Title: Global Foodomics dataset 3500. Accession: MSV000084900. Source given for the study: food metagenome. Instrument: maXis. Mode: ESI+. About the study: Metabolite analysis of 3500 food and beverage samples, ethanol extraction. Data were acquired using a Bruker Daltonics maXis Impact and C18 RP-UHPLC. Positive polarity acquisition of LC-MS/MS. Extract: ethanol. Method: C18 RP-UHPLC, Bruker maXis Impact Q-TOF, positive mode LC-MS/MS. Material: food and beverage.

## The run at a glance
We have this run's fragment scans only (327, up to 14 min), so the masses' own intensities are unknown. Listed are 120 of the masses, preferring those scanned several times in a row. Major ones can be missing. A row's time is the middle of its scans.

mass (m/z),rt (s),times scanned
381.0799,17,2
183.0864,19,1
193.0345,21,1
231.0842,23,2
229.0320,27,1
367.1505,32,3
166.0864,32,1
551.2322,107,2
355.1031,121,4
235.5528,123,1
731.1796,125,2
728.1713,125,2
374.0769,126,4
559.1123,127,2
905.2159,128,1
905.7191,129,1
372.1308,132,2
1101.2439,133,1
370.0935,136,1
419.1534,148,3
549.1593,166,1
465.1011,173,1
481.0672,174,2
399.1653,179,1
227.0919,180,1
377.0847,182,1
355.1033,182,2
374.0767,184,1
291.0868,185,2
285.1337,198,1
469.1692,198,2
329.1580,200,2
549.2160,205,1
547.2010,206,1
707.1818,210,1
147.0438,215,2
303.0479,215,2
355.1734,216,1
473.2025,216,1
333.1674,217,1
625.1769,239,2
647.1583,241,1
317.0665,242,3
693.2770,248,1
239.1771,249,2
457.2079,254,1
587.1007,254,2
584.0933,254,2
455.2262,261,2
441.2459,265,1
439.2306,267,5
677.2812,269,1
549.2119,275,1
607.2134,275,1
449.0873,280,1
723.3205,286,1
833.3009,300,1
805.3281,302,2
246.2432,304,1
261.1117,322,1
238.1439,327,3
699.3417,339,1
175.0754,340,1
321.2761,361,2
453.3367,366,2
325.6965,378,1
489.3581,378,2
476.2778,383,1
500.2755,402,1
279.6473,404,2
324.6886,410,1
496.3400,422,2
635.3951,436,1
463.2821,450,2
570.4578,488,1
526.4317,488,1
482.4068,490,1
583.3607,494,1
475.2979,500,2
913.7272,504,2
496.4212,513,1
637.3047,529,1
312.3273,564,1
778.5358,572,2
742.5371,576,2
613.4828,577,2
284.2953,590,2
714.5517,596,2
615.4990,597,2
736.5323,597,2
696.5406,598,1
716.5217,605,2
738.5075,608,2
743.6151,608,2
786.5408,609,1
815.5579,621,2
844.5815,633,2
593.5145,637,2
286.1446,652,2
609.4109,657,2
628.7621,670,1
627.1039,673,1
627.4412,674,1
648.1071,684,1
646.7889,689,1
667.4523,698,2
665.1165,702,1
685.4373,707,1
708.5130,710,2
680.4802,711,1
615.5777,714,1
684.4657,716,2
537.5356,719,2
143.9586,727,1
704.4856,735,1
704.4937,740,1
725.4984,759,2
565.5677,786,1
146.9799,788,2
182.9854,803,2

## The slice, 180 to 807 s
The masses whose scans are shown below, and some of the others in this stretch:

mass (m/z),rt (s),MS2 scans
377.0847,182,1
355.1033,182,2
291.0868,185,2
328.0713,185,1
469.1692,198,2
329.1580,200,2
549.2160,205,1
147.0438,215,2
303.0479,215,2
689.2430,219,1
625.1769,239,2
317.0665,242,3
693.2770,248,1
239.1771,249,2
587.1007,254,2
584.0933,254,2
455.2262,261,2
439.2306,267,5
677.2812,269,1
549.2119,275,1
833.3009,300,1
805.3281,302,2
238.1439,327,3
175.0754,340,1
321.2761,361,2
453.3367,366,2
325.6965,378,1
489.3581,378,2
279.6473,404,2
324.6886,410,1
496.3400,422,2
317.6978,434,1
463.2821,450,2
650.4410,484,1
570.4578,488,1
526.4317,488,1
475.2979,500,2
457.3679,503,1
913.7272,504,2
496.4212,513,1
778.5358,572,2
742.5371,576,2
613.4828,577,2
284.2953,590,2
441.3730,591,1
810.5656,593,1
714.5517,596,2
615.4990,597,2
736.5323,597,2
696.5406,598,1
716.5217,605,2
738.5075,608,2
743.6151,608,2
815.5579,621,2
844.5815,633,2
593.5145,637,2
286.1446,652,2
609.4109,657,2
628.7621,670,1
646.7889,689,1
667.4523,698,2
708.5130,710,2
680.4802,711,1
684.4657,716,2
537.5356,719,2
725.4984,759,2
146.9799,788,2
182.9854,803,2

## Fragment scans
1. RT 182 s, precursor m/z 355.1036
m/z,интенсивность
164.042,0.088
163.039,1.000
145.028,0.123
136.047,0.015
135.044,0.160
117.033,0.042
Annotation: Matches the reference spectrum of Chlorogenic Acid. Formula C16H18O9, ion [M+H]+, structure O=C(C=Cc1ccc(O)c(O)c1)OC1CC(O)(C(=O)O)CC(O)C1O. The spectrum does not separate it from Cryptochlorogenic acid (O=C(C=Cc1ccc(O)c(O)c1)OC1C(O)CC(O)(C(=O)O)CC1O). (Organic oxygen compounds / Organooxygen compounds).
Peak formulas, by exact mass: m/z 163.039 C9H7O3+ (C7H12O6 lost) | m/z 145.028 C9H5O2+ | m/z 135.044 C8H7O2+ | m/z 117.033 C8H5O+

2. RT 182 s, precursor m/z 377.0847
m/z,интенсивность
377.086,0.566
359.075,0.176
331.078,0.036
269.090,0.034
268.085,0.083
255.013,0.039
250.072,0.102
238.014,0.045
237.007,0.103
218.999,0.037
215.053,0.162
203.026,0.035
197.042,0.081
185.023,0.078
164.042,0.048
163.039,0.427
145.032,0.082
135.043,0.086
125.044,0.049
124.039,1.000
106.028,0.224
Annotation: Appears at about the same time as scan 1, and the two masses fit one molecule, C16H18O9, as [M+H]+ there and [M+Na]+ here. The ion is then C16H18NaO9+.

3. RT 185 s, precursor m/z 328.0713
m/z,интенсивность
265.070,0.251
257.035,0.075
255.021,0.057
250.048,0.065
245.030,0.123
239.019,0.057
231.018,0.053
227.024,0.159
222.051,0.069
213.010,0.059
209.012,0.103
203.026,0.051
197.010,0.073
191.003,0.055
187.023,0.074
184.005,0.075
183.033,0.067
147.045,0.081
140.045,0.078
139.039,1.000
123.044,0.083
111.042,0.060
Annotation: No formula scored well. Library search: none.

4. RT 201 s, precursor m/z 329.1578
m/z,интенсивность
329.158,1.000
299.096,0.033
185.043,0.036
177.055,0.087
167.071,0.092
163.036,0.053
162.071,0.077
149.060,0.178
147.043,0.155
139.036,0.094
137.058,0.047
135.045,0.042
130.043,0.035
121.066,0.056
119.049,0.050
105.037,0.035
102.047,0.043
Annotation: Formula candidates: C14H26NaO7+, score 0.24. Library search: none.

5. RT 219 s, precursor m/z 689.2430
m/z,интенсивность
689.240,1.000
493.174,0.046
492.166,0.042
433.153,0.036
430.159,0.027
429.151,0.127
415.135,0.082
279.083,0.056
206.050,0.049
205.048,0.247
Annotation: Likely formula C32H42O15 ([M+Na]+, ion C32H42NaO15+). (p = 0.79).
Chance of each structure for C32H42O15 [M+Na]+: 0.13 COc1cc(C(O)C(CO)Oc2c(OC)cc(C(O)C(CO)Oc3c(OC)cc(C(O)C(O)CO)cc3OC)cc2OC)ccc1O (in silico) | 0.87 something else
Peak formulas, by exact mass: m/z 689.240 C32H42NaO15+ (precursor) | m/z 433.153 C15H29O14+ | m/z 430.159 C21H27NaO8+• | m/z 429.151 C21H26NaO8+ | m/z 415.135 C20H24NaO8+ | m/z 279.083 C12H16NaO6+ | m/z 205.048 C9H10NaO4+

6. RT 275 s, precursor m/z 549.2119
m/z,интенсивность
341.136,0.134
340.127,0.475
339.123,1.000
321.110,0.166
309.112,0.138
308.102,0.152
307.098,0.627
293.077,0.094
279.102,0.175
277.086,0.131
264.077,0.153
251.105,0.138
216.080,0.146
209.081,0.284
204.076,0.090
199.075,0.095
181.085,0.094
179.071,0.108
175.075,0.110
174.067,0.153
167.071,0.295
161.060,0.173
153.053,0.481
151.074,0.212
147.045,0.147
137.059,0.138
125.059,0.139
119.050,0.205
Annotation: Best ion formula, uncertain: C31H33O9+. (p = 0.74).
Peak formulas, by exact mass: m/z 341.136 C20H21O5+ | m/z 339.123 C20H19O5+ | m/z 309.112 C19H17O4+ | m/z 307.098 C19H15O4+ | m/z 279.102 C18H15O3+ | m/z 277.086 C18H13O3+ | m/z 264.077 C17H12O3+• | m/z 251.105 C17H15O2+ | m/z 209.081 C11H13O4+ | m/z 199.075 C13H11O2+ | m/z 181.085 C10H13O3+ | m/z 179.071 C10H11O3+ | m/z 175.075 C11H11O2+ | m/z 174.067 C11H10O2+• | m/z 167.071 C9H11O3+ | m/z 161.060 C10H9O2+ | m/z 151.074 C9H11O2+ | m/z 147.045 C9H7O2+ | m/z 137.059 C8H9O2+ | m/z 125.059 C7H9O2+ | m/z 119.050 C8H7O+

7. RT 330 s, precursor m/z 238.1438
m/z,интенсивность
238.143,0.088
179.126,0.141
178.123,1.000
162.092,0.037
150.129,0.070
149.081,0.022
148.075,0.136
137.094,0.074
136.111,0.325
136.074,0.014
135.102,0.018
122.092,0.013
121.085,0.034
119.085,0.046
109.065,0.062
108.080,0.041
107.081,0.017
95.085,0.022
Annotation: Likely formula C13H19NO3 ([M+H]+, ion C13H20NO3+). (p = 0.85).
Peak formulas, by exact mass: m/z 238.143 C13H20NO3+ (precursor) | m/z 178.123 C11H16NO+ (C2H4O2 lost) | m/z 148.075 C9H10NO+ (C4H10O2 lost) | m/z 136.111 C9H14N+ (C4H6O3 lost) | m/z 119.085 C9H11+ (C4H9NO3 lost) | m/z 109.065 C7H9O+ (C6H11NO2 lost) | m/z 108.080 C7H10N+ (C6H10O3 lost)

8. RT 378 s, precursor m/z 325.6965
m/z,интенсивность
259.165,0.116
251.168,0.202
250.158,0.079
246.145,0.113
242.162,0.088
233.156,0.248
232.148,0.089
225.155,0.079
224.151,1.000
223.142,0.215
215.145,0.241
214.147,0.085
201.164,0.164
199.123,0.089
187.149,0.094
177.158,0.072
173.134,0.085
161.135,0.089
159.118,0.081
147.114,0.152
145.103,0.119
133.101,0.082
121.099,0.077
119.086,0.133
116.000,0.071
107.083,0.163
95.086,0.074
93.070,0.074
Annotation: Fragments with one fitting formula: 119.086 C9H11+, 93.070 C7H9+. No formula scored well. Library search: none.

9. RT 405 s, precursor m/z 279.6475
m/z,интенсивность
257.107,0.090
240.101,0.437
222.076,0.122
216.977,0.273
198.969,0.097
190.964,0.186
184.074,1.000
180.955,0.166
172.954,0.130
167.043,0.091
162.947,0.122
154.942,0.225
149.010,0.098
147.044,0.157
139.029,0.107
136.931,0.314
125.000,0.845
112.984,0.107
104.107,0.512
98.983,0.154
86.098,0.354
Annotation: Likely inorganic or metal-containing ion. A better scan would help confirm this. (p = 0.67)

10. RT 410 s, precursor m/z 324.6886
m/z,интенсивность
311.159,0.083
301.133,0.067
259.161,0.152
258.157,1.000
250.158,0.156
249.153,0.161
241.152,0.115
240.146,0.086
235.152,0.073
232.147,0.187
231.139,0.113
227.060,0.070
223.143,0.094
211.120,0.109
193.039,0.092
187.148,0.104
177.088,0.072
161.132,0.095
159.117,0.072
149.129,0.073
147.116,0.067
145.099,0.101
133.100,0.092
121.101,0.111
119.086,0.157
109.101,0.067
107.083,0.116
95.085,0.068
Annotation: Fragments with one fitting formula: 121.101 C9H13+, 119.086 C9H11+, 109.101 C8H13+, 95.085 C7H11+. No formula scored well. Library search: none.

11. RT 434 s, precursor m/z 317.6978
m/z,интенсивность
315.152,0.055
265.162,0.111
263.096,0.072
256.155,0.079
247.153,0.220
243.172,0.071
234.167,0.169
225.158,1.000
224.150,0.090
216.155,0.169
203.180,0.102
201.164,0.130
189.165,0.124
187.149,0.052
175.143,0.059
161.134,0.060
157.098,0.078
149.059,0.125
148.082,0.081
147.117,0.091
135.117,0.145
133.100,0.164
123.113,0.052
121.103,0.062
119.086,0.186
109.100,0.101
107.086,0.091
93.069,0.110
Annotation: Fragments with one fitting formula: 107.086 C8H11+, 93.069 C7H9+. No formula scored well. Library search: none.

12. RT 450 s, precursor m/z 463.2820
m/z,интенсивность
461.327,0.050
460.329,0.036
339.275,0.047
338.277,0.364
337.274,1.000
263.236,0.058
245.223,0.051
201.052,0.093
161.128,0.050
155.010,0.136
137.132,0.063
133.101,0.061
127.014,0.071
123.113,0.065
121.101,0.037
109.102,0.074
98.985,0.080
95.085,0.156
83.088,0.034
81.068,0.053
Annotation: [M+H]+ of C23H43O7P; a weak lead is CCCCCC=CCC=CCCCCCCCC(=O)OCC(O)COP(=O)(O)OCC or something close to it. (p = 0.52). Likely class: Glycerophospholipids.
Chance of each structure for C23H43O7P [M+H]+: 0.41 CCCCCC=CCC=CCCCCCCCC(=O)OCC(O)COP(=O)(O)OCC | 0.05 CCCCCC=CCC=CCCCCCCCC(=O)OC(CO)COP(=O)(O)OCC (in silico) | 0.54 something else
Peak formulas, by exact mass: m/z 337.274 C21H37O3+ (C2H7O4P lost) | m/z 263.236 C18H31O+ | m/z 201.052 C5H14O6P+ | m/z 155.010 C3H8O5P+ | m/z 137.132 C10H17+ | m/z 133.101 C10H13+ | m/z 127.014 C2H8O4P+ | m/z 109.102 C8H13+ | m/z 98.985 H4O4P+ | m/z 95.085 C7H11+

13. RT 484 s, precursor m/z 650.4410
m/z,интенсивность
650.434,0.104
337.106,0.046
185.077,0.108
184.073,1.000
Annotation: Ion formula C33H65NO9P+; adduct and structure open. (p = 0.99). Likely class: Glycerophospholipids.
Peak formulas, by exact mass: m/z 650.434 C33H65NO9P+ (precursor) | m/z 184.073 C5H15NO4P+

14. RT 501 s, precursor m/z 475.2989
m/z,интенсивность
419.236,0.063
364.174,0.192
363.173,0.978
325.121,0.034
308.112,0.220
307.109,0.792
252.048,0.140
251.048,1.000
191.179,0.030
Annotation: Likely formula C28H43O4P ([M+H]+, ion C28H44O4P+). (p = 0.90). Likely class: Organic phosphoric acids and derivatives.
Peak formulas, by exact mass: m/z 419.236 C24H36O4P+ (C4H8 lost) | m/z 363.173 C20H28O4P+ (C8H16 lost) | m/z 307.109 C16H20O4P+ (C12H24 lost)

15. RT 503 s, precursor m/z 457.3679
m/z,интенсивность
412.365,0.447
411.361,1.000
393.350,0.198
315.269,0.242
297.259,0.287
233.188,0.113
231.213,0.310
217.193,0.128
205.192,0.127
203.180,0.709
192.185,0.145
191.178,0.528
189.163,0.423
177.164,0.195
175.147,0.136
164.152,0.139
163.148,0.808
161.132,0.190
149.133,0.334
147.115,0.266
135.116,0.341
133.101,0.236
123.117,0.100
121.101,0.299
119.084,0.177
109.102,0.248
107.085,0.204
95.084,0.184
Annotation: Likely formula C30H48O3 ([M+H]+, ion C30H49O3+). (p = 0.94). Likely class: Prenol lipids.
Peak formulas, by exact mass: m/z 411.361 C29H47O+ (CH2O2 lost) | m/z 393.350 C29H45+ (CH2O2 + H2O lost) | m/z 315.269 C22H35O+ (C8H14O2 lost) | m/z 203.180 C15H23+ | m/z 191.178 C14H23+ | m/z 189.163 C14H21+ | m/z 177.164 C13H21+ | m/z 163.148 C12H19+ | m/z 161.132 C12H17+ | m/z 149.133 C11H17+ | m/z 135.116 C10H15+ | m/z 133.101 C10H13+ | m/z 123.117 C9H15+ | m/z 121.101 C9H13+ | m/z 109.102 C8H13+ | m/z 107.085 C8H11+

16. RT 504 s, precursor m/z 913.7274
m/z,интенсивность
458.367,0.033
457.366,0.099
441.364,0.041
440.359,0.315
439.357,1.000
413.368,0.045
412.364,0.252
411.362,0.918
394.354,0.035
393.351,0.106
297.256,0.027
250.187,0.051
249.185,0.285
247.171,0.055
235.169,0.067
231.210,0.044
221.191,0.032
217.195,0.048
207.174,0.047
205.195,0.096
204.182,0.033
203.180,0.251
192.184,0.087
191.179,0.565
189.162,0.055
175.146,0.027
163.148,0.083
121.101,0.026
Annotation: Appears at about the same time as scan 15, and the two masses fit one molecule, C30H48O3, as [M+H]+ there and [2M+H]+ here. So this ion is probably C60H97O6+.
Peak formulas, by exact mass: m/z 457.366 C30H49O3+ | m/z 439.357 C30H47O2+ | m/z 411.362 C29H47O+ | m/z 393.351 C29H45+ | m/z 249.185 C16H25O2+ | m/z 235.169 C15H23O2+ | m/z 231.210 C17H27+ | m/z 217.195 C16H25+ | m/z 207.174 C14H23O+ | m/z 205.195 C15H25+ | m/z 203.180 C15H23+ | m/z 191.179 C14H23+ | m/z 163.148 C12H19+

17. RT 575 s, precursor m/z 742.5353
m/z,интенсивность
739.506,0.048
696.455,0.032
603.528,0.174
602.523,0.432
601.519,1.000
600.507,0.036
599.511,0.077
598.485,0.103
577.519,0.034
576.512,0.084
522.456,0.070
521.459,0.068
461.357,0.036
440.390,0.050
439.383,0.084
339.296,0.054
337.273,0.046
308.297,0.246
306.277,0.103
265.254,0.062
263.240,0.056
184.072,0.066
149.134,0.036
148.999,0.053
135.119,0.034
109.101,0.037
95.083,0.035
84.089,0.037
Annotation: Best ion formula, uncertain: C41H77NO8P+. (p = 0.88). Likely class: Glycerophospholipids.
Peak formulas, by exact mass: m/z 601.519 C39H69O4+ (C2H8NO4P lost) | m/z 598.485 C38H64NO4+ | m/z 440.390 C30H50NO+ | m/z 337.273 C21H37O3+ | m/z 306.277 C20H36NO+ | m/z 148.999 C4H6O4P+

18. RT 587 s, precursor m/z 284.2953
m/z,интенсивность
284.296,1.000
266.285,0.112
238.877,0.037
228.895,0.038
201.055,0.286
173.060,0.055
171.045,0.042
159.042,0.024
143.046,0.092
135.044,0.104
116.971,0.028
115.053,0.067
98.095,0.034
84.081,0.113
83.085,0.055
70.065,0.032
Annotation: Likely formula C18H37NO ([M+H]+, ion C18H38NO+).

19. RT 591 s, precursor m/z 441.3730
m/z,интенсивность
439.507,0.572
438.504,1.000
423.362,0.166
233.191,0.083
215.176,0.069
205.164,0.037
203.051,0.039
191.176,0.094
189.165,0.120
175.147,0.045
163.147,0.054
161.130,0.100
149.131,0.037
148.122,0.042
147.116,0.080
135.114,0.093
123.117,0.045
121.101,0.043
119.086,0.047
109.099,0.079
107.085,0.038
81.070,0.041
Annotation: Mass differences fit H2O to 423.362. Fragments with one fitting formula: 147.116 C11H15+. No formula scored well. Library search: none.

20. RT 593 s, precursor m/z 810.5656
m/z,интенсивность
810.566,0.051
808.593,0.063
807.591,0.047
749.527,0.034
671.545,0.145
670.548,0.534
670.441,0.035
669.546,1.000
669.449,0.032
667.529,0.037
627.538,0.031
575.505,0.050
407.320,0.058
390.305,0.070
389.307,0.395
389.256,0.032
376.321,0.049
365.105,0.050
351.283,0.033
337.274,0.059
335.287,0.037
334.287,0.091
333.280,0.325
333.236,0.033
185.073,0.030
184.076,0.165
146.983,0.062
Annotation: Ion formula C45H81NO9P+; adduct and structure open. (p = 0.97). Likely class: Glycerophospholipids.
Peak formulas, by exact mass: m/z 810.566 C45H81NO9P+ (precursor) | m/z 670.548 C43H75O3P+• | m/z 669.546 C43H73O5+ (C2H8NO4P lost) | m/z 575.505 C37H67O4+ | m/z 389.307 C28H39N+• | m/z 376.321 C24H42NO2+ | m/z 337.274 C21H37O3+ | m/z 333.280 C22H37O2+ | m/z 184.076 C12H10NO+ | m/z 146.983 C4H4O4P+

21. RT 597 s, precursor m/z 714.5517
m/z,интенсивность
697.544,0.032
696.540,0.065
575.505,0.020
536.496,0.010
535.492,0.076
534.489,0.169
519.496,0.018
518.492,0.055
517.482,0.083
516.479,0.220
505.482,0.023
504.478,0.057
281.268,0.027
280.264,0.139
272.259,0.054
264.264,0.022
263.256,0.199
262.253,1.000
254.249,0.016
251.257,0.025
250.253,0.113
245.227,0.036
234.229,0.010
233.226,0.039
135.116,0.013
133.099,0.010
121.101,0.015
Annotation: A weak lead: HexCer 34:2;O3, C40H75NO9, [M+H]+. (p = 0.53).
Peak formulas, by exact mass: m/z 696.540 C40H74NO8+ (H2O lost) | m/z 534.489 C34H64NO3+ (C6H12O6 lost) | m/z 518.492 C34H64NO2+ (C6H12O7 lost) | m/z 516.479 C34H62NO2+ (C6H14O7 lost) | m/z 504.478 C33H62NO2+ | m/z 280.264 C18H34NO+ | m/z 272.259 C16H34NO2+ | m/z 262.253 C18H32N+ | m/z 250.253 C17H32N+

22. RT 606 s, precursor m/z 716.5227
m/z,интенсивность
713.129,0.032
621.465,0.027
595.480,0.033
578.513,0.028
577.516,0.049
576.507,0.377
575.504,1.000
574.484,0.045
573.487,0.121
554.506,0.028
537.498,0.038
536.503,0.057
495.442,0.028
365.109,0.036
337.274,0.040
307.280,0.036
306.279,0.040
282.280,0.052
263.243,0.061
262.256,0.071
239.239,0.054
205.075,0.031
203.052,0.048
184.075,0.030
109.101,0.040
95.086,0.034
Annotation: Level 3: PE 34:2 | C39H74NO8P | [M+H]+.
Peak formulas, by exact mass: m/z 577.516 C37H69O4+ (C2H6NO4P lost) | m/z 575.504 C37H67O4+ (C2H8NO4P lost) | m/z 574.484 C36H64NO4+ | m/z 573.487 C37H65O4+ | m/z 536.503 C34H66NO3+ (C5H9O5P lost) | m/z 337.274 C21H37O3+ | m/z 306.279 C20H36NO+ | m/z 282.280 C18H36NO+

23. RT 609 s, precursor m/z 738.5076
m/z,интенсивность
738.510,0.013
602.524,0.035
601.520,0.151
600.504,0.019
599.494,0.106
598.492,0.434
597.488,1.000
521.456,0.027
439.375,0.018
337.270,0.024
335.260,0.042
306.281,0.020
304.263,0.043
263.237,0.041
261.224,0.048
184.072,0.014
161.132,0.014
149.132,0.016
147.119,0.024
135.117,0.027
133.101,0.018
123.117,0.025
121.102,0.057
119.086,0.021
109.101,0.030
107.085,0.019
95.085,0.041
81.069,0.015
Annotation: Elutes with scan 22, and together they fit one molecule, C39H74NO8P, as [M+H]+ there and [M+Na]+ here. Probably PE 34:2, C39H74NO8P, as [M+Na]+. This ion alone may not settle the call. (p = 0.76).
Peak formulas, by exact mass: m/z 738.510 C39H74NNaO8P+ (precursor) | m/z 304.263 C20H34NO+ | m/z 263.237 C18H31O+ | m/z 121.102 C9H13+ | m/z 95.085 C7H11+

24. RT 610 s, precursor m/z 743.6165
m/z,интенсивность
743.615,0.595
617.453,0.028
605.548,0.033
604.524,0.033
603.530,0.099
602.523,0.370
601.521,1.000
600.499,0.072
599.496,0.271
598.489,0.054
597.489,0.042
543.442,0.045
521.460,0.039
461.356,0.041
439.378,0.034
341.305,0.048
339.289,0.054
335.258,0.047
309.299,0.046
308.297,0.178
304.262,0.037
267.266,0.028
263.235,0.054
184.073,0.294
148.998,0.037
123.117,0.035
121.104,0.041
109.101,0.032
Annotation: Formula candidates: C42H83N2O8+, score 0.14. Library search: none.

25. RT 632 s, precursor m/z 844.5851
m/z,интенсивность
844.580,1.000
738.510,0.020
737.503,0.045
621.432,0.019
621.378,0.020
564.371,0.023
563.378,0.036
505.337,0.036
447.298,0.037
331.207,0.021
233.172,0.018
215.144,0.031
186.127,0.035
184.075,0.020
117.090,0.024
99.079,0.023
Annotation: Best ion formula, uncertain: C47H84NNaO8P+. This ion alone may not settle the call.

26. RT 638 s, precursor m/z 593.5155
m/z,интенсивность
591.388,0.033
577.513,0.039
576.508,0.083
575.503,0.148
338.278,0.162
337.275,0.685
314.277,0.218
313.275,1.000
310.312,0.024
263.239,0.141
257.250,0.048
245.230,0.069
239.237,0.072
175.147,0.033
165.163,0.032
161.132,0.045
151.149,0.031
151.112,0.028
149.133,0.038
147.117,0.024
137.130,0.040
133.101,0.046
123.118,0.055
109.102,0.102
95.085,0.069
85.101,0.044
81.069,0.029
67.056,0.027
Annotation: Best ion formula, uncertain: C37H69O5+.
Peak formulas, by exact mass: m/z 575.503 C37H67O4+ (H2O lost) | m/z 337.275 C21H37O3+ | m/z 313.275 C19H37O3+ | m/z 239.237 C16H31O+ | m/z 161.132 C12H17+ | m/z 133.101 C10H13+ | m/z 109.102 C8H13+ | m/z 95.085 C7H11+ | m/z 85.101 C6H13+

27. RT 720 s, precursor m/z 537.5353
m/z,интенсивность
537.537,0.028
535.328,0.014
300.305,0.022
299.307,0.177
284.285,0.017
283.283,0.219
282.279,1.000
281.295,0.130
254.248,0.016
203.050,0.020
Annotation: [M+H]+ of C34H68N2O2; a weak lead is N-[2-(hexadecanoylamino)ethyl]hexadecanamide, CCCCCCCCCCCCCCCC(=O)NCCNC(=O)CCCCCCCCCCCCCCC or something close to it. (p = 0.68). Likely class: Fatty Acyls.
Peak formulas, by exact mass: m/z 537.537 C34H69N2O2+ (precursor) | m/z 299.307 C18H39N2O+ | m/z 282.279 C18H36NO+ | m/z 281.295 C18H37N2+

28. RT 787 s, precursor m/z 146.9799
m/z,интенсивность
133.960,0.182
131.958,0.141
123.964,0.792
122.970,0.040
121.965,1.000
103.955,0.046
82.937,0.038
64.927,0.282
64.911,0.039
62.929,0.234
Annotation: Likely inorganic or metal-containing ion. (p = 0.80)

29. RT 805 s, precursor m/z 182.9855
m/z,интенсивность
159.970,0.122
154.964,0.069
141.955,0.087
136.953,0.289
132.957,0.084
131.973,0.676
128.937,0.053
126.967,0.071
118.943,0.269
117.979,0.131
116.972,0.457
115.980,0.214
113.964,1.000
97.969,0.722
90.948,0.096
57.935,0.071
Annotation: Likely inorganic or metal-containing ion. (p = 0.80)

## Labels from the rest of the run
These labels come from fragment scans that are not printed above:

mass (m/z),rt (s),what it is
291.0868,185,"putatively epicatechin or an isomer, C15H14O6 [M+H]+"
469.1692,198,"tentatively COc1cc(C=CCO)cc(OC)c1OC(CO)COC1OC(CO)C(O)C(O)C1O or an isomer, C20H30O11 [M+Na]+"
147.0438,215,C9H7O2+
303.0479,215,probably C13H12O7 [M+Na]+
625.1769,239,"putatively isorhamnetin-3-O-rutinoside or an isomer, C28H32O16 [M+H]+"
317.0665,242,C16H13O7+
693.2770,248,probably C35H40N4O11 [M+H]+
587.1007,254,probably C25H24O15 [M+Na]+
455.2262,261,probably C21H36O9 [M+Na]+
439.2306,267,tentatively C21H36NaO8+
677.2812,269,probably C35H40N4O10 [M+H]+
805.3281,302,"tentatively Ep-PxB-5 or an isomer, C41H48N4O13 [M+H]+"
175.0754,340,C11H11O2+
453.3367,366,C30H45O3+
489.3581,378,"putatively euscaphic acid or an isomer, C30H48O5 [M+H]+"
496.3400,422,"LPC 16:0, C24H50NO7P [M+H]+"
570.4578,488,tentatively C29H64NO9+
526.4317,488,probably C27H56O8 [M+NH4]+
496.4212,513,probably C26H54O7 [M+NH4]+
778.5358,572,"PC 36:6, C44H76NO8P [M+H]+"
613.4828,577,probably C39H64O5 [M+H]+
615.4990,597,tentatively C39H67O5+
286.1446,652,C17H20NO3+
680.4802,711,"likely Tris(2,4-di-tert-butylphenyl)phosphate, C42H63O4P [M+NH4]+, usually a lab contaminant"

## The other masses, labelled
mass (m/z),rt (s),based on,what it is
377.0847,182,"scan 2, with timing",probably [M+Na]+ of the molecule that gives 355.1033 (putatively Chlorogenic Acid or an isomer)
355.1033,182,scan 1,"putatively Chlorogenic Acid or an isomer, C16H18O9 [M+H]+"
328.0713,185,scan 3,unassigned
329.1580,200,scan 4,unassigned
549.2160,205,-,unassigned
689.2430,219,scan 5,probably C32H42O15 [M+Na]+
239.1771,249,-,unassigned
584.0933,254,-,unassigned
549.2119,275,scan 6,tentatively C31H33O9+
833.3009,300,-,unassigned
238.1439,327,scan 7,probably C13H19NO3 [M+H]+
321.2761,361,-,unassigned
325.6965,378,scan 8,unassigned
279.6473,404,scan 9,probably an inorganic or metal-containing ion
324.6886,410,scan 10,unassigned
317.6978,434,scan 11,unassigned
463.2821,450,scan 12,"tentatively CCCCCC=CCC=CCCCCCCCC(=O)OCC(O)COP(=O)(O)OCC or an isomer, C23H43O7P [M+H]+"
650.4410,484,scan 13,C33H65NO9P+
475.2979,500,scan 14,probably C28H43O4P [M+H]+
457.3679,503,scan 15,probably C30H48O3 [M+H]+
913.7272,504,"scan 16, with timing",probably [2M+H]+ of the molecule that gives 457.3679 (C30H48O3)
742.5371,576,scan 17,tentatively C41H77NO8P+
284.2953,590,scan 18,probably C18H37NO [M+H]+
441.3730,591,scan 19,unassigned
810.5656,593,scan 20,C45H81NO9P+
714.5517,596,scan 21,"tentatively HexCer 34:2;O3, C40H75NO9 [M+H]+"
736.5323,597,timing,probably [M+Na]+ of the molecule that gives 714.5517 (tentatively HexCer 34:2;O3)
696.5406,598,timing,probably [M+H-H2O]+ of the molecule that gives 714.5517 (tentatively HexCer 34:2;O3)
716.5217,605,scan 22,"PE 34:2, C39H74NO8P [M+H]+"
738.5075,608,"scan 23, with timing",probably [M+Na]+ of the molecule that gives 716.5217 (PE 34:2)
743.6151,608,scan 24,unassigned
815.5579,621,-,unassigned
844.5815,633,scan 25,tentatively C47H84NNaO8P+
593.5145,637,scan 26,tentatively C37H69O5+
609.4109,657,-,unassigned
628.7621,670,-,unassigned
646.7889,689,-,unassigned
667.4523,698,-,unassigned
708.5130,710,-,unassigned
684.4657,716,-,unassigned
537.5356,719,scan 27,"tentatively N-[2-(hexadecanoylamino)ethyl]hexadecanamide or an isomer, C34H68N2O2 [M+H]+, usually a lab contaminant"
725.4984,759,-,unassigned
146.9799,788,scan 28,probably an inorganic or metal-containing ion
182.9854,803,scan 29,probably an inorganic or metal-containing ion

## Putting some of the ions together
- At 182 s, 2 masses probably come from one molecule, putatively Chlorogenic Acid or an isomer (C16H18O9): 355.1033 [M+H]+ and 377.0847 [M+Na]+.
- At 503 s, 2 masses probably come from one molecule, C30H48O3: 457.3679 [M+H]+ and 913.7272 [2M+H]+.
- At 596 s, 3 masses probably come from one molecule, tentatively HexCer 34:2;O3 (C40H75NO9): 714.5517 [M+H]+, 736.5323 [M+Na]+ and 696.5406 [M+H-H2O]+.
- At 605 s, 2 masses probably come from one molecule, PE 34:2 (C39H74NO8P): 716.5217 [M+H]+ and 738.5075 [M+Na]+.